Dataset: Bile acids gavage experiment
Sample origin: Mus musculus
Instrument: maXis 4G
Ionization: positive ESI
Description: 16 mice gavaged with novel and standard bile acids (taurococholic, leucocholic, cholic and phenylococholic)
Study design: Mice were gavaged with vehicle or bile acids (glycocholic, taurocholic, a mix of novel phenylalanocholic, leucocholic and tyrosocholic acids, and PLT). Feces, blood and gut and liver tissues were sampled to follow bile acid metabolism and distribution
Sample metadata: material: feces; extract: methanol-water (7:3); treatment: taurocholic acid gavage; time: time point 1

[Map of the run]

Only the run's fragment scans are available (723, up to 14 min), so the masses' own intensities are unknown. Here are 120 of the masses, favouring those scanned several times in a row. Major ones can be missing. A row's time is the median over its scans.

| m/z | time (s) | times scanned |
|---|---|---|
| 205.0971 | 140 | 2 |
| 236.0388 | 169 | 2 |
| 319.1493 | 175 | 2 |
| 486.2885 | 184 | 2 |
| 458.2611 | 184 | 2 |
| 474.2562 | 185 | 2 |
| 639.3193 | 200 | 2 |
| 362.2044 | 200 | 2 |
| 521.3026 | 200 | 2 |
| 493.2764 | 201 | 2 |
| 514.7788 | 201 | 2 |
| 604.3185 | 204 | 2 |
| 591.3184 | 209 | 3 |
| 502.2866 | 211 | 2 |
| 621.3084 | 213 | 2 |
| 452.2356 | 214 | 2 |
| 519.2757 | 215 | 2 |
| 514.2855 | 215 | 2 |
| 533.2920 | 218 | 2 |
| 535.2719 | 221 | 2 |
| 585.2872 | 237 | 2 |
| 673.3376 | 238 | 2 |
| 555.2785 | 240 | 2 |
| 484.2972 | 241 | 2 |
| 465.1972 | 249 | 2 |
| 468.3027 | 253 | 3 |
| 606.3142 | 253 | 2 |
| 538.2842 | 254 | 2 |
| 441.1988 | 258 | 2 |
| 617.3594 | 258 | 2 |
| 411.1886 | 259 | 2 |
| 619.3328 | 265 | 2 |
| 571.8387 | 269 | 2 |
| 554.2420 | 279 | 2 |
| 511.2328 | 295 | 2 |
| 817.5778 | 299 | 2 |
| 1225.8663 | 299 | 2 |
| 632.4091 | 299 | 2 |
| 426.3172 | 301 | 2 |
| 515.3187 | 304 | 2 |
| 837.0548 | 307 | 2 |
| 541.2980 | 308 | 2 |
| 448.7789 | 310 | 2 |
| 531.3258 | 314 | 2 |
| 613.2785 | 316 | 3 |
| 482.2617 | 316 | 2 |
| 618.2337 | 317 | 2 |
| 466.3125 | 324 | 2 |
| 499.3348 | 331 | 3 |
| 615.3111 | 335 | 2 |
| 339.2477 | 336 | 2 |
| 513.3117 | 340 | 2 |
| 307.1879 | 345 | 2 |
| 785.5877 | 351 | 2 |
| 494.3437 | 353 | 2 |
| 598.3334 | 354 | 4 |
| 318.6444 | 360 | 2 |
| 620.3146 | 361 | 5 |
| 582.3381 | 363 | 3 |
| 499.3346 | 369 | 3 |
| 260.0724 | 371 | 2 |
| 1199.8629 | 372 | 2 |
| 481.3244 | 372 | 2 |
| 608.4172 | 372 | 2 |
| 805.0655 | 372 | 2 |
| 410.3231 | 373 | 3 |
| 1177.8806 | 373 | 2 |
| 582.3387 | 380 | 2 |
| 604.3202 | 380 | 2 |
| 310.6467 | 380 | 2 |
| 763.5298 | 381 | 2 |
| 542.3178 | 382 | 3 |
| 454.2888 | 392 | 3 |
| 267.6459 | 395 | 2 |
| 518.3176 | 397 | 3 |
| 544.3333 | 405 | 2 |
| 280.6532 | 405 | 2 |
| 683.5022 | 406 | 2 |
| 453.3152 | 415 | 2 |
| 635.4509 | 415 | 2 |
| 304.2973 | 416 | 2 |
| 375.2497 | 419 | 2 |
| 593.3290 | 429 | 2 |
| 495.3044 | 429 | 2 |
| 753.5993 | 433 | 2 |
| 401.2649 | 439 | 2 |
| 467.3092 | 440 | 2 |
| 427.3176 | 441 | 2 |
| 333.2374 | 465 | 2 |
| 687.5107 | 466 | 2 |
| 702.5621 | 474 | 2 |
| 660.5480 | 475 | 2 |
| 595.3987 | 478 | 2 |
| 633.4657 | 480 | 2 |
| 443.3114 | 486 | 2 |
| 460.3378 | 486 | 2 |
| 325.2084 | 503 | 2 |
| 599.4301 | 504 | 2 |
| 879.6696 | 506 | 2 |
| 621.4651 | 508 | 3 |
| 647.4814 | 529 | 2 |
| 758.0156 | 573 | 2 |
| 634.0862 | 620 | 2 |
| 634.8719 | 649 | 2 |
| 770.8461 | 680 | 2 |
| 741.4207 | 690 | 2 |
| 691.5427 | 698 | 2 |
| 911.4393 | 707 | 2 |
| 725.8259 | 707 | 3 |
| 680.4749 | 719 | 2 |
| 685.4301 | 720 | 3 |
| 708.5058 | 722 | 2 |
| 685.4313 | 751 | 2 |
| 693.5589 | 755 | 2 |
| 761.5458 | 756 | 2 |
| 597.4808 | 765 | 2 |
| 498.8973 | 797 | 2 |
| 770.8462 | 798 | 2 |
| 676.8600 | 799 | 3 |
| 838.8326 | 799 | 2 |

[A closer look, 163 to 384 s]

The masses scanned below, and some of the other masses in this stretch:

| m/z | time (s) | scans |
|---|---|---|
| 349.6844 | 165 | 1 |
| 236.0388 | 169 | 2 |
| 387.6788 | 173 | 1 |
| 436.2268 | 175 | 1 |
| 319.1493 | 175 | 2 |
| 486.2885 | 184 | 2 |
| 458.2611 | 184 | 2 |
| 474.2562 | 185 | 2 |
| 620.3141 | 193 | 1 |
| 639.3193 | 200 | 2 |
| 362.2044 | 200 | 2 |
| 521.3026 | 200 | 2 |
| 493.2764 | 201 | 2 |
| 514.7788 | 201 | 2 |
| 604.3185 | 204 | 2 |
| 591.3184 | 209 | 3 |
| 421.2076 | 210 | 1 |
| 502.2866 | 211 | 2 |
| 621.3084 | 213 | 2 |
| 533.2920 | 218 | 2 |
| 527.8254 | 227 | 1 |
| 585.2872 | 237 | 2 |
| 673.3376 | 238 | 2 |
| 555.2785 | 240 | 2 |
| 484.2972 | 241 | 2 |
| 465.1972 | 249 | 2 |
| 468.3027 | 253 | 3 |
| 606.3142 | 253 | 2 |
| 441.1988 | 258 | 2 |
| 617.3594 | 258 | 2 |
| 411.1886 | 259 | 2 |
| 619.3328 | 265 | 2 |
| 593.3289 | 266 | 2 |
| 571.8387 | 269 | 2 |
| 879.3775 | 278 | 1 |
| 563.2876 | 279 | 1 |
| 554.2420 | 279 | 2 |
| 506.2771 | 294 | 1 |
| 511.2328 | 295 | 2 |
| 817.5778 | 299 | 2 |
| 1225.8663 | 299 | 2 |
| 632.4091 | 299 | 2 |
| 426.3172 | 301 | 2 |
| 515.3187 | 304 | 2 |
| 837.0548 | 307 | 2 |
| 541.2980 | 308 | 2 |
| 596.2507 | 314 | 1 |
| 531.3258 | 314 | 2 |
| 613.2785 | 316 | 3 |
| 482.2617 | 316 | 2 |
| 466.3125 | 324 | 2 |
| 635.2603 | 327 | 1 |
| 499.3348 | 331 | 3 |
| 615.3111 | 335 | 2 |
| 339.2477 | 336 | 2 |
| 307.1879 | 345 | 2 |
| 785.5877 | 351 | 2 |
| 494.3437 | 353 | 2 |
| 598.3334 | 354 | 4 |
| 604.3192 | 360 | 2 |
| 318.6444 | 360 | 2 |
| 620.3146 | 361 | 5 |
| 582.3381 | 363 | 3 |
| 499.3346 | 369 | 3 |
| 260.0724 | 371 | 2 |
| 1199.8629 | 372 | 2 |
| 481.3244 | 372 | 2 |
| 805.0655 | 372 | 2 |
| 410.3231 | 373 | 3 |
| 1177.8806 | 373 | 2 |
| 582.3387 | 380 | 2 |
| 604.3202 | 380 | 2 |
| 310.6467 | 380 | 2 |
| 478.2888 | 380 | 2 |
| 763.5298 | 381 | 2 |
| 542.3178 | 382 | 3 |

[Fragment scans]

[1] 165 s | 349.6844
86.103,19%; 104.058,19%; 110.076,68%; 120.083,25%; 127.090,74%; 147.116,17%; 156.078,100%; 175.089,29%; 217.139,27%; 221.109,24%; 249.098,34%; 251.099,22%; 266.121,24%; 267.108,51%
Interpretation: Unknown.

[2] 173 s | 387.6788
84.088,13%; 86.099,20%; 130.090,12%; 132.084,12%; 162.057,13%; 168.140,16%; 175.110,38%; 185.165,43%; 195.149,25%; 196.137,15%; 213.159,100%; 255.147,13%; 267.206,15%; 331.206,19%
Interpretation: By mass alone: 168.140 C10H18NO+.

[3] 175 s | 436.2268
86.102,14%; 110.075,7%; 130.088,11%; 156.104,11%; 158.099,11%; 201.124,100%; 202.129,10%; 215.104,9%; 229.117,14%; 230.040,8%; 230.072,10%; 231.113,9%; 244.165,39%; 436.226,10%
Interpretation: No confident match or formula.

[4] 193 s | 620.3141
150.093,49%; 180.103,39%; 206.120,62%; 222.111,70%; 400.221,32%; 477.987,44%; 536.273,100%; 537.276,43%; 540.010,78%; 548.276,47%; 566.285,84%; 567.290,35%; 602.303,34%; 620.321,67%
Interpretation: Precursor loses 3 H2O to 566.285. By mass alone: 150.093 C9H12NO+.

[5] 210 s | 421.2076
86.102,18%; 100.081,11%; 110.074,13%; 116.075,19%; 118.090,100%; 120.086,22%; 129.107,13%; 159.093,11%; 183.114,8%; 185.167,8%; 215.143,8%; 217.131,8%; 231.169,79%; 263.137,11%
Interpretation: Unassigned.

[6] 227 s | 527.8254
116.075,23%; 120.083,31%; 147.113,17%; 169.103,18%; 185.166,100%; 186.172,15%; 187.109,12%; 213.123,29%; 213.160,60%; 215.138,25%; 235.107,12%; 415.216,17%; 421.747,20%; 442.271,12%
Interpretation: By mass alone: 169.103 C13H13+.

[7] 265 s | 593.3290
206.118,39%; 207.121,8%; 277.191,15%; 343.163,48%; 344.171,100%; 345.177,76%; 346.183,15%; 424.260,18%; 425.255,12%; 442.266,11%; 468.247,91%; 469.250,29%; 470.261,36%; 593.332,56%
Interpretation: Likely formula C33H44N4O6 ([M+H]+, ion C33H45N4O6+).
Peaks: 206.118 C12H16NO2+; 277.191 C16H25N2O2+; 344.171 C14H24N4O6+•; 345.177 C14H25N4O6+; 424.260 C25H34N3O3+; 425.255 C24H33N4O3+; 468.247 C26H34N3O5+; 593.332 C33H45N4O6+ (precursor)
Candidates for C33H44N4O6 [M+H]+, with the chance of each: 12% CCC1=C(C)C(=O)NC1CC1=NC(=Cc2[nH]c(CC3NC(=O)C(CC)C3C)c(C)c2CCC(=O)O)C(CCC(=O)O)=C1C (in silico); 4% CCC=C(C)C(Cc1[nH]c(C=C2N=C(CC3NC(=O)C(C)=C3CC)C(C)=C2CCC(=O)O)c(CCC(=O)O)c1C)NC=O; 84% not listed

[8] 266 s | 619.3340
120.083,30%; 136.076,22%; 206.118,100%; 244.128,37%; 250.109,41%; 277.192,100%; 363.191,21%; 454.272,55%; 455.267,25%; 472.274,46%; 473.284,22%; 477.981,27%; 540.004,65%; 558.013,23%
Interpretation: Ion formula probably C31H47N4O9+. This scan alone may not settle the call.
Peaks: 136.076 C8H10NO+; 206.118 C12H16NO2+; 244.128 C10H18N3O4+; 250.109 C13H16NO4+; 277.192 C16H25N2O2+; 454.272 C26H36N3O4+; 472.274 C30H36N2O3+•

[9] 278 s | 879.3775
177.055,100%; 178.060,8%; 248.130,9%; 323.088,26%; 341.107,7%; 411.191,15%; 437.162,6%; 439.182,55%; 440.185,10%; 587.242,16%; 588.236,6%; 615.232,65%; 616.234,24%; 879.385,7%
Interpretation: Likely formula C48H54N4O12 ([M+H]+, ion C48H55N4O12+).
Peaks: 177.055 C10H9O3+; 248.130 C14H18NO3+; 879.385 C48H55N4O12+ (precursor)

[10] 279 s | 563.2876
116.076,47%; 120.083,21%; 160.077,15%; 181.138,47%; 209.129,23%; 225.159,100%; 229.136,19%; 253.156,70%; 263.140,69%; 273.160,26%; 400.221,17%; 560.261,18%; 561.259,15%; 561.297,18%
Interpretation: Ion formula probably C28H43N4O6S+.
Peaks: 160.077 C10H10NO+; 209.129 C11H17N2O2+; 225.159 C12H21N2O2+; 229.136 C11H21N2OS+; 253.156 C13H21N2O3+; 263.140 C14H19N2O3+; 273.160 C16H21N2O2+; 400.221 C22H30N3O4+

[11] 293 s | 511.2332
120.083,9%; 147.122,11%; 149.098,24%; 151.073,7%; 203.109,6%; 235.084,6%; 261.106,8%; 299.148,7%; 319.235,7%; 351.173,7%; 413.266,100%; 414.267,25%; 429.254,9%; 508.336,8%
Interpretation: Likely formula C24H40O8S ([M+Na]+, ion C24H40NaO8S+). This scan alone may not settle the call.
Peaks: 151.073 C7H12NaO2+; 203.109 C10H19O2S+; 413.266 C24H38NaO4+ loss of H2O4S

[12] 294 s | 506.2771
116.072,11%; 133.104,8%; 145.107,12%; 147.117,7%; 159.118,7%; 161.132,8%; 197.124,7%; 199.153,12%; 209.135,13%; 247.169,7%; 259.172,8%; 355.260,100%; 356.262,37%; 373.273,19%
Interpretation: Appears at about the same time as scan 11, and the two masses fit one molecule, C24H40O8S, as [M+Na]+ there and [M+NH4]+ here. So this ion is probably C24H44NO8S+.

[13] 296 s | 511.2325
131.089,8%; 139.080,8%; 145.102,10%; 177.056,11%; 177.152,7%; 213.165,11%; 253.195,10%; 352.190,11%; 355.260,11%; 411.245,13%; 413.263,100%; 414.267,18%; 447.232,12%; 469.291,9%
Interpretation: Ion formula probably C24H40NaO8S+.

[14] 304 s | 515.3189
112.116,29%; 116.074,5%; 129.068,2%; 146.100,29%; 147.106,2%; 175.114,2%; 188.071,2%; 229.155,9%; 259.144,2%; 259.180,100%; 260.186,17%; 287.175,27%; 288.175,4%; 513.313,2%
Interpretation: Likely formula C28H42N4O5 ([M+H]+, ion C28H43N4O5+).
Peaks: 229.155 C11H21N2O3+; 259.180 C16H23N2O+; 287.175 C17H23N2O2+

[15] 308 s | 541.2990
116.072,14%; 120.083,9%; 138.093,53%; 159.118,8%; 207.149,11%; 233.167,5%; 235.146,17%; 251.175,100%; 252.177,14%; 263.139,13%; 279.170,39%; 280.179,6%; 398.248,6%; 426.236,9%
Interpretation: Likely formula C29H40N4O6 ([M+H]+, ion C29H41N4O6+).
Peaks: 159.118 C12H15+; 207.149 C12H19N2O+; 233.167 C14H21N2O+; 251.175 C14H23N2O2+; 263.139 C14H19N2O3+; 279.170 C15H23N2O3+; 398.248 C28H32NO+

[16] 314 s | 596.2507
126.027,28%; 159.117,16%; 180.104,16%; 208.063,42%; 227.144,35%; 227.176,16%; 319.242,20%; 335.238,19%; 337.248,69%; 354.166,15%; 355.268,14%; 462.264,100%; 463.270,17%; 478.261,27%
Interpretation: [M+H]+ of C26H45NO10S2; a weak lead is 3-Sulfocholyltaurine, CC(CCC(=O)NCCS(=O)(=O)O)C1CCC2C3C(O)CC4CC(OS(=O)(=O)O)CCC4(C)C3CC(O)C12C or something close to it.
Peaks: 159.117 C12H15+; 208.063 C7H14NO4S+; 227.144 C16H19O+; 319.242 C24H31+; 335.238 C24H31O+; 355.268 C21H39O2S+; 463.270 C23H43O7S+
Candidates for C26H45NO10S2 [M+H]+, with the chance of each: 30% 3-Sulfocholyltaurine, CC(CCC(=O)NCCS(=O)(=O)O)C1CCC2C3C(O)CC4CC(OS(=O)(=O)O)CCC4(C)C3CC(O)C12C; 7% CC(CCC(=O)NCCS(=O)(=O)O)C1CCC2C3C(OS(=O)(=O)O)CC4CC(O)CCC4(C)C3CC(O)C12C; 4% CC(CCC(=O)NCCS(=O)(=O)O)C1CCC2C3C(OS(=O)(=O)O)C(O)C4CC(O)CCC4(C)C3CCC12C; 59% not listed

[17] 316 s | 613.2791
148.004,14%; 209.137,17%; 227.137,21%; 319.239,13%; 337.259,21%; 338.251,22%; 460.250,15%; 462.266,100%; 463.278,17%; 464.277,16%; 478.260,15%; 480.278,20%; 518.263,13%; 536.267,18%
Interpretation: Appears at about the same time as scan 16, and the two masses fit one molecule, C26H45NO10S2, as [M+H]+ there and [M+NH4]+ here. [M+NH4]+ of C26H45NO10S2; a weak lead is 3-Sulfocholyltaurine, CC(CCC(=O)NCCS(=O)(=O)O)C1CCC2C3C(O)CC4CC(OS(=O)(=O)O)CCC4(C)C3CC(O)C12C or something close to it. This scan alone may not settle the call.
Peaks: 209.137 C13H21S+; 319.239 C19H31N2O2+; 460.250 C23H40O7S+•; 480.278 C22H42NO10+; 518.263 C25H44NO6S2+ loss of CH5NO4; 536.267 C25H44O10S+•
Candidates for C26H45NO10S2 [M+NH4]+, with the chance of each: 25% 3-Sulfocholyltaurine, CC(CCC(=O)NCCS(=O)(=O)O)C1CCC2C3C(O)CC4CC(OS(=O)(=O)O)CCC4(C)C3CC(O)C12C; 12% CC(CCC(=O)NCCS(=O)(=O)O)C1CCC2C3C(OS(=O)(=O)O)CC4CC(O)CCC4(C)C3CC(O)C12C; 3% CC(CCC(=O)NCCS(=O)(=O)O)C1CCC2C3C(O)CC4CC(O)CCC4(C)C3CC(OS(=O)(=O)O)C12C (in silico); 60% not listed

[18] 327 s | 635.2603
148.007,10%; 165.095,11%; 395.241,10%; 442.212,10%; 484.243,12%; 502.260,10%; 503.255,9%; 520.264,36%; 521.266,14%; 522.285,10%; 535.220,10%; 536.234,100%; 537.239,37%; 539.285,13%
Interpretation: Ion formula probably C26H48N2NaO10S2+. Another ion of the same compound would help confirm this.
Peaks: 148.007 C4H6NO3S+; 165.095 C7H17O2S+; 442.212 C18H36NO9S+; 484.243 C21H42NO7S2+; 520.264 C21H46NO9S2+

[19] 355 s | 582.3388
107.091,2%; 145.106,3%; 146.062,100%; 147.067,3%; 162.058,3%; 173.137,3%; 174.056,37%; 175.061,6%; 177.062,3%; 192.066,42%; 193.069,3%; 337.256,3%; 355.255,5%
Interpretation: Ion formula C34H48NO7+; adduct and structure open. This scan alone may not settle the call. Much of the strong signal is not assigned to this ion.

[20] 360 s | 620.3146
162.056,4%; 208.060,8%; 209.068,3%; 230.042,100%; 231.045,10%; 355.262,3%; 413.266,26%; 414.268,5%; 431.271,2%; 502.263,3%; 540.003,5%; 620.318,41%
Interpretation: Formula candidates: C29H51NO11P+, score 0.13.

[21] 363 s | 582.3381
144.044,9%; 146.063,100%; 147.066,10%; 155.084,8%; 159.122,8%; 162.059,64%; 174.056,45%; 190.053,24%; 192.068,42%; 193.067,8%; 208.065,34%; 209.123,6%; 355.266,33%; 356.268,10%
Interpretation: Ion formula C34H48NO7+; adduct and structure open. This scan alone may not settle the call. Much of the strong signal is not assigned to this ion.

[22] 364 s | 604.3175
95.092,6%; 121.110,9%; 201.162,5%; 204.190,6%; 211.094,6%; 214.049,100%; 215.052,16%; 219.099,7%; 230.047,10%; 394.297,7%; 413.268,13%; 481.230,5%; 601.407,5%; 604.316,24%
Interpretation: Ion formula probably C34H47NNaO7+. Another ion of the same compound would help confirm this.
Peaks: 211.094 C9H16NaO4+; 219.099 C11H16NaO3+; 394.297 C23H40NO4+

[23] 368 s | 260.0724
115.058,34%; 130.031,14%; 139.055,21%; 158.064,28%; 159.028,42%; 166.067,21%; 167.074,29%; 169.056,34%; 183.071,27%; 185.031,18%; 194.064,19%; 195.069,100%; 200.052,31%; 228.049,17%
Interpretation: Ion formula probably C14H14NO2S+.
Peaks: 130.031 C5H8NOS+; 139.055 C11H7+; 167.074 C12H9N+•; 169.056 C8H11NOS+•; 185.031 C11H7NS+•; 194.064 C10H12NOS+ loss of C4H2O; 195.069 C13H9NO+•; 200.052 C12H10NS+ loss of C2H4O2; 228.049 C13H10NOS+ loss of CH4O
Candidates for C14H13NO2S [M+H]+, with the chance of each: 8% methyl 2-benzyl-4-sulfanylidene-1H-pyridine-3-carboxylate, COC(=O)c1c(Cc2ccccc2)[nH]ccc1=S; 7% 3,7-dimethoxy-10H-phenothiazine, COc1ccc2c(c1)Sc1cc(OC)ccc1N2; 4% COC(=O)c1c(N)sc2c1CCc1ccccc1-2; 4% COC(=O)c1sc2c(c1N)CCc1ccccc1-2; 3% methyl 3-[2-(3-aminophenyl)ethenyl]thiophene-2-carboxylate, COC(=O)c1sccc1C=Cc1cccc(N)c1; 74% not listed

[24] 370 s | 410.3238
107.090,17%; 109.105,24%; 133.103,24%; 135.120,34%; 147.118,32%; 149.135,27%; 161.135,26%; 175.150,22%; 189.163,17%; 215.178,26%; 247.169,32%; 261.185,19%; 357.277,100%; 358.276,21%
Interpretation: Ion formula C24H44NO4+; adduct and structure open. This scan alone may not settle the call. Much of the strong signal is not assigned to this ion.

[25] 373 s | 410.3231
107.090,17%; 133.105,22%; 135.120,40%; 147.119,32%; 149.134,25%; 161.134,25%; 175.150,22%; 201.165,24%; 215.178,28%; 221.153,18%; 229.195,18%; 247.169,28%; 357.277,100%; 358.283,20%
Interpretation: Ion formula C24H44NO4+; adduct and structure open. This scan alone may not settle the call. Much of the strong signal is not assigned to this ion.

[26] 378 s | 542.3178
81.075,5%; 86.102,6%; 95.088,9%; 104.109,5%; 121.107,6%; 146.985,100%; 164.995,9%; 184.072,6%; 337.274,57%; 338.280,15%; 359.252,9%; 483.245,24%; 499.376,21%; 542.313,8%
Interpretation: Likely formula C26H50NO7P ([M+Na]+, ion C26H50NNaO7P+). Class: Glycerophospholipids.
Peaks: 146.985 C4H4O4P+

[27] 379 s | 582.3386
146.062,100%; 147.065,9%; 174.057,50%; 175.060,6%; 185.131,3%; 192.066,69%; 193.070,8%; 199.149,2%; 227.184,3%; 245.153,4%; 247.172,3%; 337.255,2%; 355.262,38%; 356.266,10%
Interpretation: Likely formula C34H47NO7 ([M+H]+, ion C34H48NO7+). Class: Steroids and steroid derivatives. This scan alone may not settle the call.
Peaks: 174.057 C10H8NO2+; 192.066 C10H10NO3+; 355.262 C24H35O2+
Candidates for C34H47NO7 [M+H]+, with the chance of each: 15% CC(CCC(=O)O)C1CCC2C3C(O)CC4CC(OC(=O)CC5C(=O)Nc6ccccc65)CCC4(C)C3CC(O)C12C (in silico); 85% not listed

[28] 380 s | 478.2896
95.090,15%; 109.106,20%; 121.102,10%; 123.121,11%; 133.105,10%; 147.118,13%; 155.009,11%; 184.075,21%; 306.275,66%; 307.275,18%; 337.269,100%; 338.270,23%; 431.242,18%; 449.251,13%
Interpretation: Ion formula C23H45NO7P+; adduct and structure open.

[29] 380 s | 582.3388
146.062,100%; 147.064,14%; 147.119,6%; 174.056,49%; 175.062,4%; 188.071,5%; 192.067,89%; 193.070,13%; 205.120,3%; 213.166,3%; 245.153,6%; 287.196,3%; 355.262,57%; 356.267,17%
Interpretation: Likely formula C34H47NO7 ([M+H]+, ion C34H48NO7+). This scan alone may not settle the call.
Peaks: 174.056 C10H8NO2+; 188.071 C11H10NO2+; 192.067 C10H10NO3+; 245.153 C16H21O2+; 355.262 C24H35O2+
Candidates for C34H47NO7 [M+H]+, with the chance of each: 15% CC(CCC(=O)O)C1CCC2C3C(O)CC4CC(OC(=O)CC5C(=O)Nc6ccccc65)CCC4(C)C3CC(O)C12C (in silico); 85% not listed

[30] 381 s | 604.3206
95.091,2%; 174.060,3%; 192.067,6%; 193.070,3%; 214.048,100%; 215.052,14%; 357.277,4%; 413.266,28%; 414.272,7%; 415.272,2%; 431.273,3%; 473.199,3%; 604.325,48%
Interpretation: Elutes with scan 27, and together they fit one molecule, C34H47NO7, as [M+H]+ there and [M+Na]+ here. The ion is then C34H47NNaO7+.
Peaks: 192.067 C10H10NO3+; 214.048 C10H9NNaO3+; 604.325 C34H47NNaO7+ (precursor)
Candidates for C34H47NO7 [M+Na]+, with the chance of each: 23% CC(CCC(=O)O)C1CCC2C3C(O)CC4CC(OC(=O)CC5C(=O)Nc6ccccc65)CCC4(C)C3CC(O)C12C (in silico); 77% not listed

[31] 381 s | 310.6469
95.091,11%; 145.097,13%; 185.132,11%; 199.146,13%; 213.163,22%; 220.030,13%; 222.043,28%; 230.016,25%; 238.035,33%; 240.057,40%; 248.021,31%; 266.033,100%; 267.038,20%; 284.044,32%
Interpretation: Not annotated.

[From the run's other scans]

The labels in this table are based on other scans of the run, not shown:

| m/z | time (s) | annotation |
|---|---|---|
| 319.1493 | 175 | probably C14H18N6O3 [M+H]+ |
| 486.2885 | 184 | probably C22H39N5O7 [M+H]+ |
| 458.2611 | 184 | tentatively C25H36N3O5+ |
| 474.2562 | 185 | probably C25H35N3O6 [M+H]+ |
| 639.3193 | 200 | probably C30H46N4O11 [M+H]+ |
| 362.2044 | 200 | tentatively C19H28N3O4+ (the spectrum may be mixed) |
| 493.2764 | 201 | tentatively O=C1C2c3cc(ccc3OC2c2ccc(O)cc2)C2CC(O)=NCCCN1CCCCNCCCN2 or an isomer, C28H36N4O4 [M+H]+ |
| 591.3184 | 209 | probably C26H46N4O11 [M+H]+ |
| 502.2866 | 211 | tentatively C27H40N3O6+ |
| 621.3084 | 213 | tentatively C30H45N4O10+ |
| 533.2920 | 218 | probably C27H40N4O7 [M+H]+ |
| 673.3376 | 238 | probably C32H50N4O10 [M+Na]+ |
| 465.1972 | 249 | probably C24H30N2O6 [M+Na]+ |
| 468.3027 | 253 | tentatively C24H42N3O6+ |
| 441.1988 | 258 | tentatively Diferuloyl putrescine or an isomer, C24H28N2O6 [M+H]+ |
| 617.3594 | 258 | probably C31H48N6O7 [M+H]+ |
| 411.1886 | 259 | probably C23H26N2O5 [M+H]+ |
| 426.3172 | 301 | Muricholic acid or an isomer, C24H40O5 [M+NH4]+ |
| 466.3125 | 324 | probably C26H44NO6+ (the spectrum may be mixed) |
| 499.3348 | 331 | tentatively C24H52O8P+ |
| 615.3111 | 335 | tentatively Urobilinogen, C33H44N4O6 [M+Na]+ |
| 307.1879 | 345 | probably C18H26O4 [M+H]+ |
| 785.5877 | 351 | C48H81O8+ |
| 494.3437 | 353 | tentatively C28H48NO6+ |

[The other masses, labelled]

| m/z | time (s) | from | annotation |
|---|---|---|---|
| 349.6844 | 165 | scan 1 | unlabelled |
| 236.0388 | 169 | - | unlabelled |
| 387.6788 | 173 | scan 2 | unlabelled |
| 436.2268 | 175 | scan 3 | unlabelled |
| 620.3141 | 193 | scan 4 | unlabelled |
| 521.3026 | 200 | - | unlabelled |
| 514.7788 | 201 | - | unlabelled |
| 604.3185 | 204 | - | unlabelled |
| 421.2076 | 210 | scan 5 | unlabelled |
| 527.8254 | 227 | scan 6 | unlabelled |
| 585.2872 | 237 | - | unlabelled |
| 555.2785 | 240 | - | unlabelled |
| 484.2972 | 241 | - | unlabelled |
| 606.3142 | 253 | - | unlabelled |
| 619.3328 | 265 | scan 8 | tentatively C31H47N4O9+ |
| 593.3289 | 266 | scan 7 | probably C33H44N4O6 [M+H]+ |
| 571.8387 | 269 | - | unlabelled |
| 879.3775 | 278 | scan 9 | probably C48H54N4O12 [M+H]+ |
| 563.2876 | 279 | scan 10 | tentatively C28H43N4O6S+ |
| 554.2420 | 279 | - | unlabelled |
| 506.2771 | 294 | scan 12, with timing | probably [M+NH4]+ of the molecule that gives 511.2328 (C24H40O8S) |
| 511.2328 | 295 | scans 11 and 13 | probably C24H40O8S [M+Na]+ |
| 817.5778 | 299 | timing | probably [2M+H]+ of the molecule that gives 426.3172 (Muricholic acid or an isomer) |
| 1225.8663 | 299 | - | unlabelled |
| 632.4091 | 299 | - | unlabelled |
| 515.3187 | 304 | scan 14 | probably C28H42N4O5 [M+H]+ |
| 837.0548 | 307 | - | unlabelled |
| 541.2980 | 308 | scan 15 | probably C29H40N4O6 [M+H]+ |
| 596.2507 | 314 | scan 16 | tentatively 3-Sulfocholyltaurine or an isomer, C26H45NO10S2 [M+H]+ |
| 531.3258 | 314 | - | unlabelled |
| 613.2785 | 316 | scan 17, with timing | probably [M+NH4]+ of the molecule that gives 596.2507 (tentatively 3-Sulfocholyltaurine or an isomer) |
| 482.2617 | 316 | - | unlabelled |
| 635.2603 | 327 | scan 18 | tentatively C26H48N2NaO10S2+ |
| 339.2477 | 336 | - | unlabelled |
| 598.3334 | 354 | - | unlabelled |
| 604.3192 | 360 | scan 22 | tentatively C34H47NNaO7+ |
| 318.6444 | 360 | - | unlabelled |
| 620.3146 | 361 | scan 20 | unlabelled |
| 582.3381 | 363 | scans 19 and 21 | probably C34H48NO7+ (the spectrum may be mixed) |
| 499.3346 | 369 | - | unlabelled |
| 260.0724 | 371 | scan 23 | tentatively C14H14NO2S+ |
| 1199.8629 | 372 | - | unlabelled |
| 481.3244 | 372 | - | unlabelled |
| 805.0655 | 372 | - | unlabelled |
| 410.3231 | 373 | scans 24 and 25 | probably C24H44NO4+ (the spectrum may be mixed) |
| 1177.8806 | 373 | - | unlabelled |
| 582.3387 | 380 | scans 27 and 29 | probably C34H47NO7 [M+H]+ |
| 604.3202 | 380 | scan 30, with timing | probably [M+Na]+ of the molecule that gives 582.3387 (C34H47NO7) |
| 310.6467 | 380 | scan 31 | unlabelled |
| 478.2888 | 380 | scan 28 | probably C23H45NO7P+ |
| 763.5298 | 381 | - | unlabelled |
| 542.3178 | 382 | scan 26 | probably C26H50NO7P [M+Na]+ |

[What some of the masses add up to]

- At 295 s, 2 masses probably come from one molecule, C24H40O8S: 511.2328 [M+Na]+ and 506.2771 [M+NH4]+.
- At 301 s, 2 masses probably come from one molecule, Muricholic acid or an isomer (C24H40O5): 426.3172 [M+NH4]+ and 817.5778 [2M+H]+.
- At 314 s, 2 masses probably come from one molecule, tentatively 3-Sulfocholyltaurine or an isomer (C26H45NO10S2): 596.2507 [M+H]+ and 613.2785 [M+NH4]+.
- At 380 s, 2 masses probably come from one molecule, C34H47NO7: 582.3387 [M+H]+ and 604.3202 [M+Na]+.